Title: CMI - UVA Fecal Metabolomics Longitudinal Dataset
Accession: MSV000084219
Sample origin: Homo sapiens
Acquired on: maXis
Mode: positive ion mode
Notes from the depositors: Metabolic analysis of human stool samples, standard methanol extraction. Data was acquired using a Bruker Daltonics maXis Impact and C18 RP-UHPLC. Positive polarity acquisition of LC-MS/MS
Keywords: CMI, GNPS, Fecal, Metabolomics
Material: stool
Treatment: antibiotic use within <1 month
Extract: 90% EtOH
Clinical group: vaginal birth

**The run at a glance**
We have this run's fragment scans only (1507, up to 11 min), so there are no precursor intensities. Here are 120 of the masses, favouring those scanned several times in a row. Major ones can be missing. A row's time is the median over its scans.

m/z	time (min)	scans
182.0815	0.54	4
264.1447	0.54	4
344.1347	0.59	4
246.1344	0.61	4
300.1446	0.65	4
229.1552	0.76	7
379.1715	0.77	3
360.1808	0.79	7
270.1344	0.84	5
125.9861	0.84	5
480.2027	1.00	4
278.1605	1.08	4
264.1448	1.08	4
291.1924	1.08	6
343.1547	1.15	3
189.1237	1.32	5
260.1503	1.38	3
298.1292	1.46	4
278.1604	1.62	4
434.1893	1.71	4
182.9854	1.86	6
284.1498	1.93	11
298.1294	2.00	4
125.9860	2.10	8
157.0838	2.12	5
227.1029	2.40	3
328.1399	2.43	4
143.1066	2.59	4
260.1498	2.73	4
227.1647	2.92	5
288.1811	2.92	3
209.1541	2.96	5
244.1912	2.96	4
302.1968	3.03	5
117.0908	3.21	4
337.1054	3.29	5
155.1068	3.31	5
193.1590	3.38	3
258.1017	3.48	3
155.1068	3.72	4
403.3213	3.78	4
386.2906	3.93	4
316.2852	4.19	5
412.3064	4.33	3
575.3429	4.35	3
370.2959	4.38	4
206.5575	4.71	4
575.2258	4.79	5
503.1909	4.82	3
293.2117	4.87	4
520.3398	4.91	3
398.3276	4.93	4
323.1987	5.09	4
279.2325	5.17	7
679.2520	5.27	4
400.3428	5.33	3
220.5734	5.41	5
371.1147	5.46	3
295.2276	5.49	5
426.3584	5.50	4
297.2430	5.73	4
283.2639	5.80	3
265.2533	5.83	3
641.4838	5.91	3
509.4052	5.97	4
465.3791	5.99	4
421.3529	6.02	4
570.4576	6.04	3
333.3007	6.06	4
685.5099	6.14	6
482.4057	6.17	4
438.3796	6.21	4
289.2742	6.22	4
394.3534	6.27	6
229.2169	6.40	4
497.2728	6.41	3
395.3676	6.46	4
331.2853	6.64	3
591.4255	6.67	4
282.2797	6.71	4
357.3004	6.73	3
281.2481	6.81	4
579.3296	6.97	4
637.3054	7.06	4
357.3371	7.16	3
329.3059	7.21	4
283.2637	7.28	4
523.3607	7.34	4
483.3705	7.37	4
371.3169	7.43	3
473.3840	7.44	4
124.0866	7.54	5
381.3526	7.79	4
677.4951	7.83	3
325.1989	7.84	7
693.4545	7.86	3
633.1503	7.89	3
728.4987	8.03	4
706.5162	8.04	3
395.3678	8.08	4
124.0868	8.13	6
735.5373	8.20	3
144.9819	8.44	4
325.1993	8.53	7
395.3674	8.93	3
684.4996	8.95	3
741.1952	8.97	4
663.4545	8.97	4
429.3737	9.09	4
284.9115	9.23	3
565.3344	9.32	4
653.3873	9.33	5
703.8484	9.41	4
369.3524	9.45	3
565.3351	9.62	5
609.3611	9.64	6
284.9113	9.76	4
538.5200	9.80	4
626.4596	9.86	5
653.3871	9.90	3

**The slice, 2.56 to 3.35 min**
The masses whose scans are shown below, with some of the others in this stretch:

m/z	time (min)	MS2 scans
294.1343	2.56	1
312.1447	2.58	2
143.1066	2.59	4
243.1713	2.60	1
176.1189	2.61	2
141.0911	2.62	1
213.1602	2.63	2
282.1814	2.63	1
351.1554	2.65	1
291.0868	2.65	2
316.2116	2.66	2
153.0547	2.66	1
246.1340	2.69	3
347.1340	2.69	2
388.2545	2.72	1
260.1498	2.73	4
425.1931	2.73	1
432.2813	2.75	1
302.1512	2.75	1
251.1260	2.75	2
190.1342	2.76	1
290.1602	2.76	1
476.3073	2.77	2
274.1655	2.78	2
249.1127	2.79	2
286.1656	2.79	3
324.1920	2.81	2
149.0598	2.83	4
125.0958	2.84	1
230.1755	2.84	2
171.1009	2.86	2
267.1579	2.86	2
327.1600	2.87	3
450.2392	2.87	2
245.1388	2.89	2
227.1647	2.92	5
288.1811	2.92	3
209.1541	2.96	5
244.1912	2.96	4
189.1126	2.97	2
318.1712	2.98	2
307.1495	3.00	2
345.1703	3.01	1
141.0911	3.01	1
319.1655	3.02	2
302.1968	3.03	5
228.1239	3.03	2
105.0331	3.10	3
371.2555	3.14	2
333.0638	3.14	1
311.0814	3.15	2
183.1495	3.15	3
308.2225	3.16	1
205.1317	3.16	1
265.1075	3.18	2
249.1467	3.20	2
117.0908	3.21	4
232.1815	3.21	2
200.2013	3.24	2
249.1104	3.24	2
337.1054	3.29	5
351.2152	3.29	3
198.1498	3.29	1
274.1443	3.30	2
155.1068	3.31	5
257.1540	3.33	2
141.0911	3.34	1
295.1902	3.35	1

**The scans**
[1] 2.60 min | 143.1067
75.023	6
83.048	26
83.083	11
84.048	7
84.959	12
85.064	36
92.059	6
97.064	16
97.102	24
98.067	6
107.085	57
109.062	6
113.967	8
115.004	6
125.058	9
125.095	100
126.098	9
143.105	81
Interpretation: The ion is C8H15O2+. This scan alone may not settle the call. Estimated probability 0.98.
Fragment ions:
- 85.064 C5H9O+ loss of C3H6O
- 97.064 C6H9O+ loss of C2H6O
- 97.102 C7H13+ loss of CH2O2
- 107.085 C8H11+ loss of 2 H2O
- 125.095 C8H13O+ loss of H2O
- 143.105 precursor

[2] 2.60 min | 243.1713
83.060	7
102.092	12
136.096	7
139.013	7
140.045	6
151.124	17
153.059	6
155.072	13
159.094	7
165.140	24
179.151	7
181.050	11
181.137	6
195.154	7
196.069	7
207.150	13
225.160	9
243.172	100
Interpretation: Mass differences fit H2O to 225.160, 2 H2O to 207.150. By mass alone: 136.096 C5H14NO3+, 83.060 C4H7N2+.

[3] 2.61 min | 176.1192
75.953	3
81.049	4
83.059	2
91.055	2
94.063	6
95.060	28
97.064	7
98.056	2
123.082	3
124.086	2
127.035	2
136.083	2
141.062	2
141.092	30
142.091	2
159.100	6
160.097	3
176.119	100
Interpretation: The ion is C10H14N3+. This scan alone may not settle the call.

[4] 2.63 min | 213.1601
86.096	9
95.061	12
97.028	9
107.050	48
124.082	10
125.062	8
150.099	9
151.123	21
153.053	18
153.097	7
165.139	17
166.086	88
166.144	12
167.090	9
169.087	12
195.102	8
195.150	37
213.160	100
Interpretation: Tentative composition C11H21N2O2+.

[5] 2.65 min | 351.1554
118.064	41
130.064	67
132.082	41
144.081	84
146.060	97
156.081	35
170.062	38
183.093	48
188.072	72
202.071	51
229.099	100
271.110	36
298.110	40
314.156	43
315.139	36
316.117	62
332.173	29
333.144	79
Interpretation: Mass differences fit H2O to 333.144, H2O + NH3 to 316.117. By mass alone: 156.081 C11H10N+, 144.081 C10H10N+, 130.064 C9H8N+, 118.064 C8H8N+.

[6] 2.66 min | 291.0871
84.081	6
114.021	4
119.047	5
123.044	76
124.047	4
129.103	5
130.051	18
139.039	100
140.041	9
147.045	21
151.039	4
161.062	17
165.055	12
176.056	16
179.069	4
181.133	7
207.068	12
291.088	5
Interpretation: [M+H]+ of C15H14O6; best candidate, uncertain: epicatechin, Oc1cc(O)c2c(c1)OC(c1ccc(O)c(O)c1)C(O)C2. This scan alone may not settle the call. Estimated probability 0.53.
Candidates for C15H14O6 [M+H]+, with the chance of each:
- epicatechin, Oc1cc(O)c2c(c1)OC(c1ccc(O)c(O)c1)C(O)C2, p=53%
- something else, p=47%
Fragment ions:
- 123.044 C7H7O2+
- 139.039 C7H7O3+
- 165.055 C9H9O3+
- 291.088 precursor

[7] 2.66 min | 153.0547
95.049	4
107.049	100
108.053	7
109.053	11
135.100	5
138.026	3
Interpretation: Candidate ion formulas, none certain: C8H9O3+ 0.64. Assuming C8H9O3+: fragments: 107.049 C7H7O+, 95.049 C6H7O+. Mass differences fit CH2O2 to 107.049.

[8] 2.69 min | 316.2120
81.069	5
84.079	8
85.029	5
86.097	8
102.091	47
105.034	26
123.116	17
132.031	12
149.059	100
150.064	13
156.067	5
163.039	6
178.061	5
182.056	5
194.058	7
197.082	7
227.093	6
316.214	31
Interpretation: The ion is C16H30NO5+. This scan alone may not settle the call. Estimated probability 0.92.
Fragment ions:
- 81.069 C6H9+
- 85.029 C4H5O2+
- 86.097 C5H12N+
- 102.091 C5H12NO+
- 105.034 C7H5O+
- 123.116 C9H15+
- 149.059 C9H9O2+
- 163.039 C9H7O3+
- 316.214 precursor

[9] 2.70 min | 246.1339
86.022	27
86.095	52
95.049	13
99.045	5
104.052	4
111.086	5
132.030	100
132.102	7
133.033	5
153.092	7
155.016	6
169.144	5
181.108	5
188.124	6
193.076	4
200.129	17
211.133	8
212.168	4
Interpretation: Likely formula C11H19NO5 ([M+H]+, ion C11H20NO5+). Estimated probability 0.83. Class: Carboxylic acids and derivatives.
Candidates for C11H19NO5 [M+H]+, with the chance of each:
- 2-(4-carboxybutanoylamino)-4-methylpentanoic acid, CC(C)CC(NC(=O)CCCC(=O)O)C(=O)O, p=19%
- something else, p=81%
Fragment ions:
- 95.049 C6H7O+
- 132.030 C4H6NO4+
- 132.102 C6H14NO2+
- 181.108 C7H17O5+ loss of C4H3N

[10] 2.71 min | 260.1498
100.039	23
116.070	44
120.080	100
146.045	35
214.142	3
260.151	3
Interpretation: Likely formula C12H21NO5 ([M+H]+, ion C12H22NO5+). Estimated probability 0.88. Class: Carboxylic acids and derivatives.
Fragment ions:
- 100.039 C4H6NO2+
- 116.070 C5H10NO2+
- 120.080 C8H10N+
- 146.045 C5H8NO4+
- 260.151 precursor

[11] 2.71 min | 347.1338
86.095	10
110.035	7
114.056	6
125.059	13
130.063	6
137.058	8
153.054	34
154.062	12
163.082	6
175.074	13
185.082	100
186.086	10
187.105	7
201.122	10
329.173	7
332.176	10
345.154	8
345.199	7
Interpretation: Likely formula C15H22O9 ([M+H]+, ion C15H23O9+).

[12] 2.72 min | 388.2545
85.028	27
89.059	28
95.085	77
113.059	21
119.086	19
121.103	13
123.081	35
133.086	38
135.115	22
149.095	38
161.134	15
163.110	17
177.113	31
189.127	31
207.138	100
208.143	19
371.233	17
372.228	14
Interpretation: Likely Octaethylene glycol, OCCOCCOCCOCCOCCOCCOCCOCCO (C16H34O9, [M+NH4]+). This scan alone may not settle the call. Estimated probability 0.77.
Candidates for C16H34O9 [M+NH4]+, with the chance of each:
- Octaethylene glycol, OCCOCCOCCOCCOCCOCCOCCOCCO, p=77%
- something else, p=23%
Fragment ions:
- 85.028 C4H5O2+
- 89.059 C4H9O2+ (piece *CCOCCO)
- 95.085 C7H11+
- 113.059 C6H9O2+
- 119.086 C9H11+
- 123.081 C8H11O+
- 133.086 C6H13O3+ (piece *CCOCCOCCO)
- 189.127 C13H17O+
- 207.138 C13H19O2+

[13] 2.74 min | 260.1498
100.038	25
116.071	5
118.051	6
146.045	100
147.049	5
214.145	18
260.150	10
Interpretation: Likely formula C12H21NO5 ([M+H]+, ion C12H22NO5+). Estimated probability 0.83. Class: Carboxylic acids and derivatives. This scan alone may not settle the call.
Fragment ions:
- 100.038 C4H6NO2+
- 116.071 C5H10NO2+
- 146.045 C5H8NO4+
- 260.150 precursor

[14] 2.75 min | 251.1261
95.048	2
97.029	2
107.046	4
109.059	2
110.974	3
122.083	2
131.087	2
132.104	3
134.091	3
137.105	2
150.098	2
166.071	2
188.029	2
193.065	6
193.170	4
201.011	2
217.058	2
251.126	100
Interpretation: Tentative composition C12H20NaO4+. Another ion of the same compound would help confirm this.

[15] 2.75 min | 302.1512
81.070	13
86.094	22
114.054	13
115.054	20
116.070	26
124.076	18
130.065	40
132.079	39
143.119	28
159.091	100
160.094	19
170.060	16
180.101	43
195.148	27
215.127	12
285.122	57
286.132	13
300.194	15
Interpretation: [M+H]+ of C16H19N3O3; a weak lead is trp-pro, NC(Cc1c[nH]c2ccccc12)C(=O)N1CCCC1C(=O)O or something close to it. Estimated probability 0.58. Class: Carboxylic acids and derivatives.
Candidates for C16H19N3O3 [M+H]+, with the chance of each:
- trp-pro, NC(Cc1c[nH]c2ccccc12)C(=O)N1CCCC1C(=O)O, p=43%
- NC(Cc1cc2ccccc2[nH]1)C(=O)N1CCCC1C(=O)O, p=3%
- something else, p=54%
Fragment ions:
- 81.070 C6H9+
- 114.054 C5H8NO2+
- 115.054 C9H7+
- 124.076 C7H10NO+
- 130.065 C9H8N+
- 143.119 C7H15N2O+
- 159.091 C10H11N2+
- 170.060 C11H8NO+
- 180.101 C10H14NO2+
- 286.132 C16H18N2O3+•

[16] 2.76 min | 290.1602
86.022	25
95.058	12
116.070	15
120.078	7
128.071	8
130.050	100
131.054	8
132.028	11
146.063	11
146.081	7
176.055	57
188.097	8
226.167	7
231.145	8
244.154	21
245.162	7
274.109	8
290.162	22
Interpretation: Likely formula C13H23NO6 ([M+H]+, ion C13H24NO6+). Estimated probability 0.80. Class: Carboxylic acids and derivatives.
Fragment ions:
- 116.070 C5H10NO2+
- 128.071 C6H10NO2+
- 130.050 C5H8NO3+
- 132.028 C4H6NO4+
- 146.081 C6H12NO3+
- 176.055 C6H10NO5+
- 244.154 C12H22NO4+ loss of CH2O2
- 290.162 precursor

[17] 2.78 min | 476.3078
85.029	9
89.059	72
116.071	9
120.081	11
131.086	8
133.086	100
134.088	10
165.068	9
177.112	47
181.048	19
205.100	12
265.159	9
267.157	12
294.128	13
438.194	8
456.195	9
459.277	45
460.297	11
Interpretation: Likely decaethylene glycol, OCCOCCOCCOCCOCCOCCOCCOCCOCCOCCO (C20H42O11, [M+NH4]+). Estimated probability 0.83. Class: Organooxygen compounds.
Candidates for C20H42O11 [M+NH4]+, with the chance of each:
- decaethylene glycol, OCCOCCOCCOCCOCCOCCOCCOCCOCCOCCO, p=83%
- something else, p=17%
Fragment ions:
- 85.029 C4H5O2+
- 89.059 C4H9O2+ (piece *CCOCCO)
- 131.086 C10H11+
- 133.086 C6H13O3+ (piece *CCOCCOCCO)
- 177.112 C8H17O4+ (piece *CCOCCOCCOCCO)

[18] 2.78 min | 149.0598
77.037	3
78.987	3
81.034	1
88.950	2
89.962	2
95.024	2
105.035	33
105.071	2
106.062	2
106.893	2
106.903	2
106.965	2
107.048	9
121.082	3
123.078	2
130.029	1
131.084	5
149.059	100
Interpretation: Likely formula C9H8O2 ([M+H]+, ion C9H9O2+).

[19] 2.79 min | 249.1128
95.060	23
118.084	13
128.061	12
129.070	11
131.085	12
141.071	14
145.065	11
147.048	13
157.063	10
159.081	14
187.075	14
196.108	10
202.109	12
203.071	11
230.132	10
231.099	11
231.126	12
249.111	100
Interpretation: Tentative composition C14H17O4+.

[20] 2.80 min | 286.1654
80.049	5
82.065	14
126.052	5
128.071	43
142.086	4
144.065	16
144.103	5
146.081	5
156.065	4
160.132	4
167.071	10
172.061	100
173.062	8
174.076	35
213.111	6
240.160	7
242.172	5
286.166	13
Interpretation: Tentative composition C14H24NO5+. Estimated probability 0.83.
Fragment ions:
- 80.049 C5H6N+
- 82.065 C5H8N+
- 128.071 C6H10NO2+
- 142.086 C7H12NO2+
- 144.065 C6H10NO3+
- 146.081 C6H12NO3+
- 156.065 C7H10NO3+
- 167.071 C9H11O3+
- 172.061 C7H10NO4+
- 174.076 C7H12NO4+
- 213.111 C11H17O4+ loss of C3H7NO
- 240.160 C13H22NO3+ loss of CH2O2
- 286.166 precursor

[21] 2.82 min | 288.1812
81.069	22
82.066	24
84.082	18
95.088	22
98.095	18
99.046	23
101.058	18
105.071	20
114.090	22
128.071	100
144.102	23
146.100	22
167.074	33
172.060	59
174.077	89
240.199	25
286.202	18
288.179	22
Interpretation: Likely formula C14H25NO5 ([M+H]+, ion C14H26NO5+).

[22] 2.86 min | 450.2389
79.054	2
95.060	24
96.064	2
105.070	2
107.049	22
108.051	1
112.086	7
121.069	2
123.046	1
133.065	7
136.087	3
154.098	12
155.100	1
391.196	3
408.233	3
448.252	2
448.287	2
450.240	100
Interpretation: Candidate ion formulas, none certain: C26H32N3O4+ 0.45. By mass alone: 154.098 C7H12N3O+, 136.087 C7H10N3+, 112.086 C5H10N3+, 107.049 C7H7O+, 105.070 C8H9+, 95.060 C5H7N2+, 79.054 C6H7+.

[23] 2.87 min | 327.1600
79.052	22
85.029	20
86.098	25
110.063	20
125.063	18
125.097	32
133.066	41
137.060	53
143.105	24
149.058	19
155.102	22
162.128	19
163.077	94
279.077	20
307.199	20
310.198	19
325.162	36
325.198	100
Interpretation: By mass alone: 162.128 C11H16N+, 137.060 C8H9O2+.

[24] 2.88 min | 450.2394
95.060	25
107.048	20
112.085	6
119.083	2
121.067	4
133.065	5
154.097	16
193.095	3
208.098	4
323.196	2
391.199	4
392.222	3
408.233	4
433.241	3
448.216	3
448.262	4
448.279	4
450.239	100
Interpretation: Tentative composition C26H32N3O4+. Estimated probability 0.59.
Fragment ions:
- 95.060 C5H7N2+
- 107.048 C7H7O+
- 133.065 C9H9O+
- 154.097 C7H12N3O+
- 323.196 C17H27N2O4+
- 392.222 C25H30NO3+ loss of CH2N2O
- 450.239 precursor

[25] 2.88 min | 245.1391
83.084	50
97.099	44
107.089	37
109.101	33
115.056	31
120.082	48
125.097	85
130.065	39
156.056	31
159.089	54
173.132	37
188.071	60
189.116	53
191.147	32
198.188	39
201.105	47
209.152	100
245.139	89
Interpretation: By mass alone: 173.132 C13H17+, 130.065 C9H8N+, 109.101 C8H13+.

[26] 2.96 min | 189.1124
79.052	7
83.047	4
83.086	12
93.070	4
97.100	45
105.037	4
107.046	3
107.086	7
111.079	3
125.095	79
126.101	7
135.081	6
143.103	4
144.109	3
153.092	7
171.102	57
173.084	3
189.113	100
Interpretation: [M+H]+ of C9H16O4; best candidate, uncertain: Azelaic acid, O=C(O)CCCCCCCC(=O)O. Estimated probability 0.69. Class: Fatty Acyls.
Candidates for C9H16O4 [M+H]+, with the chance of each:
- Azelaic acid, O=C(O)CCCCCCCC(=O)O, p=69%
- something else, p=31%
Fragment ions:
- 83.086 C6H11+
- 93.070 C7H9+
- 97.100 C7H13+ loss of C2H4O4
- 107.086 C8H11+
- 125.095 C8H13O+ loss of CH2O2 + H2O
- 135.081 C9H11O+ loss of 3 H2O
- 153.092 C9H13O2+ loss of 2 H2O
- 171.102 C9H15O3+ loss of H2O
- 189.113 precursor

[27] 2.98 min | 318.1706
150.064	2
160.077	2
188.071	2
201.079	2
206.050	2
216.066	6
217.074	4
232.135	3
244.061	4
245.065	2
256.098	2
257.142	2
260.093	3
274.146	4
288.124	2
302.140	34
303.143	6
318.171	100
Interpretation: Tentative composition C18H24NO4+. Estimated probability 0.78.
Fragment ions:
- 188.071 C11H10NO2+
- 216.066 C12H10NO3+
- 217.074 C12H11NO3+•
- 288.124 C16H18NO4+ loss of C2H6
- 302.140 C17H20NO4+ loss of CH4
- 318.171 precursor

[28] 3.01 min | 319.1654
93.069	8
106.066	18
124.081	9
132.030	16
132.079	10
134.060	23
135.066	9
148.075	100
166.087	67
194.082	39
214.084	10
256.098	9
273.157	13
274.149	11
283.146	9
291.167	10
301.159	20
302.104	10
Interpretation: Likely formula C17H22N2O4 ([M+H]+, ion C17H23N2O4+). This scan alone may not settle the call. Estimated probability 0.80.
Fragment ions:
- 93.069 C7H9+
- 106.066 C7H8N+
- 134.060 C8H8NO+
- 148.075 C9H10NO+
- 166.087 C9H12NO2+
- 194.082 C10H12NO3+
- 256.098 C15H14NO3+

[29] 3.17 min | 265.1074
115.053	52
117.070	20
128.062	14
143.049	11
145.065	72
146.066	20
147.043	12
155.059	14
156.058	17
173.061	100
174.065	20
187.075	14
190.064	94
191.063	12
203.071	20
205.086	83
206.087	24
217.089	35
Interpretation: The ion is C14H17O5+. This scan alone may not settle the call.

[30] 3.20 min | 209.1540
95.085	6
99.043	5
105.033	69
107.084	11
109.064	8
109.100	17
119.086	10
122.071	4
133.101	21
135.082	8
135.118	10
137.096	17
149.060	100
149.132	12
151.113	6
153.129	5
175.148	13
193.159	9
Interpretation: Likely formula C13H20O2 ([M+H]+, ion C13H21O2+). Estimated probability 0.82.
Candidates for C13H20O2 [M+H]+, with the chance of each:
- CC(=O)C=CC12OC1(C)CCCC2(C)C, p=12%
- CC1=CC(=O)CC(C)(C)C1C=CC(C)O, p=6%
- something else, p=82%
Fragment ions:
- 95.085 C7H11+
- 99.043 C5H7O2+
- 105.033 C7H5O+
- 109.100 C8H13+
- 119.086 C9H11+ loss of C4H10O2
- 133.101 C10H13+ loss of C3H8O2
- 135.118 C10H15+ loss of C3H6O2
- 137.096 C9H13O+ loss of C4H8O
- 149.132 C11H17+ loss of C2H4O2

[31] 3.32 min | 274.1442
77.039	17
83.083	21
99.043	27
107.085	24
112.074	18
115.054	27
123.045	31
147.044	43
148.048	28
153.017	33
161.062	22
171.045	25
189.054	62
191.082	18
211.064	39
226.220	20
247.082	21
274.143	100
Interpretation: Likely formula C16H19NO3 ([M+H]+, ion C16H20NO3+).

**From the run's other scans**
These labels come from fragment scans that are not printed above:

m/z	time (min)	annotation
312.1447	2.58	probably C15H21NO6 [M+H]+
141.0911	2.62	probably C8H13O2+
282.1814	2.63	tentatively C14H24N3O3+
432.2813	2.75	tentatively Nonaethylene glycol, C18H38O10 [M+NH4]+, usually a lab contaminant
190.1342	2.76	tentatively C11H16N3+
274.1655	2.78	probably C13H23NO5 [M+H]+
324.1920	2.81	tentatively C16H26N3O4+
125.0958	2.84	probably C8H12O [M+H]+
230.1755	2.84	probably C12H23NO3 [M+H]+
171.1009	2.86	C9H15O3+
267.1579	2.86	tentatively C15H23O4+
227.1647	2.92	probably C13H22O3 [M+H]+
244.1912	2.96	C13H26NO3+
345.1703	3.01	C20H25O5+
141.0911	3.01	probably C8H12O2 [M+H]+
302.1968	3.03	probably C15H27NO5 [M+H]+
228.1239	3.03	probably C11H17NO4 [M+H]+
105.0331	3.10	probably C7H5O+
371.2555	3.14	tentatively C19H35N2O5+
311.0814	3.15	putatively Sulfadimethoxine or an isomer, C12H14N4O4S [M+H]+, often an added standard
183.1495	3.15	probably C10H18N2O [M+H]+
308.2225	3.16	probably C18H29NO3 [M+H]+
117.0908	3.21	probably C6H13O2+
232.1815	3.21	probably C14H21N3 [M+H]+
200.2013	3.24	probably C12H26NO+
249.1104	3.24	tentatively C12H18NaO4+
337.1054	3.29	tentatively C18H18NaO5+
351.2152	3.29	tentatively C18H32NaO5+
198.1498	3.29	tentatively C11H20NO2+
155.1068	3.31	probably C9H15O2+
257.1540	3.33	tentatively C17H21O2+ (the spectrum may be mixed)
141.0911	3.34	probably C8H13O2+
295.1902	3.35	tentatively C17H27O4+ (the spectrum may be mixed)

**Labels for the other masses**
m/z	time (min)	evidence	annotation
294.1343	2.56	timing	probably [M+H-H2O]+ of the molecule that gives 312.1447 (C15H21NO6)
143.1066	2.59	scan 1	probably C8H15O2+
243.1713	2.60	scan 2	unlabelled
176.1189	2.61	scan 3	probably C10H14N3+
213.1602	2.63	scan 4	tentatively C11H21N2O2+
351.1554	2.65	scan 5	unlabelled
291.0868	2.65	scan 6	tentatively epicatechin, C15H14O6 [M+H]+
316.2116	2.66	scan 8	probably C16H30NO5+
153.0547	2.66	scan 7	unlabelled
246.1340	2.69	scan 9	probably C11H19NO5 [M+H]+
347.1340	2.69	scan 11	probably C15H22O9 [M+H]+
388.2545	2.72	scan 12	likely Octaethylene glycol, C16H34O9 [M+NH4]+, usually a lab contaminant
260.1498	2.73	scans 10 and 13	probably C12H21NO5 [M+H]+
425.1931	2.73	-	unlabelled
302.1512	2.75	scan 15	tentatively trp-pro or an isomer, C16H19N3O3 [M+H]+
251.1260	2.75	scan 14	tentatively C12H20NaO4+
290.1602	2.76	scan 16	probably C13H23NO6 [M+H]+
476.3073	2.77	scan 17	likely decaethylene glycol, C20H42O11 [M+NH4]+, usually a lab contaminant
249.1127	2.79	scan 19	tentatively C14H17O4+
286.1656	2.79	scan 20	tentatively C14H24NO5+
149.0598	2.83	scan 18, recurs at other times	probably C9H8O2 [M+H]+ (perhaps background, or a peak's tail)
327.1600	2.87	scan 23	unlabelled
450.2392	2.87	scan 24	tentatively C26H32N3O4+
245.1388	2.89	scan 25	unlabelled
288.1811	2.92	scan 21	probably C14H25NO5 [M+H]+
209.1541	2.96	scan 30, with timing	probably [M+H-H2O]+ of the molecule that gives 227.1647 (C13H22O3)
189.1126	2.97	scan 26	tentatively Azelaic acid, C9H16O4 [M+H]+
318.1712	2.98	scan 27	tentatively C18H24NO4+
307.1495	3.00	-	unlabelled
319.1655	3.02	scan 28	probably C17H22N2O4 [M+H]+
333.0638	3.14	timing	probably [M+Na]+ of the molecule that gives 311.0814 (putatively Sulfadimethoxine or an isomer), often an added standard
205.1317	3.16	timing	probably [M+Na]+ of the molecule that gives 183.1495 (C10H18N2O)
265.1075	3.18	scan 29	probably C14H17O5+
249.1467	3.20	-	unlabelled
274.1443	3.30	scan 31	probably C16H19NO3 [M+H]+

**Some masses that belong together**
- At 2.58 min, 2 masses probably come from one molecule, C15H21NO6: 312.1447 [M+H]+ and 294.1343 [M+H-H2O]+.
- At 2.92 min, 2 masses probably come from one molecule, C13H22O3: 227.1647 [M+H]+ and 209.1541 [M+H-H2O]+.
- At 3.15 min, 2 masses probably come from one molecule, putatively Sulfadimethoxine or an isomer (C12H14N4O4S), often an added standard: 311.0814 [M+H]+ and 333.0638 [M+Na]+.
- At 3.15 min, 2 masses probably come from one molecule, C10H18N2O: 183.1495 [M+H]+ and 205.1317 [M+Na]+.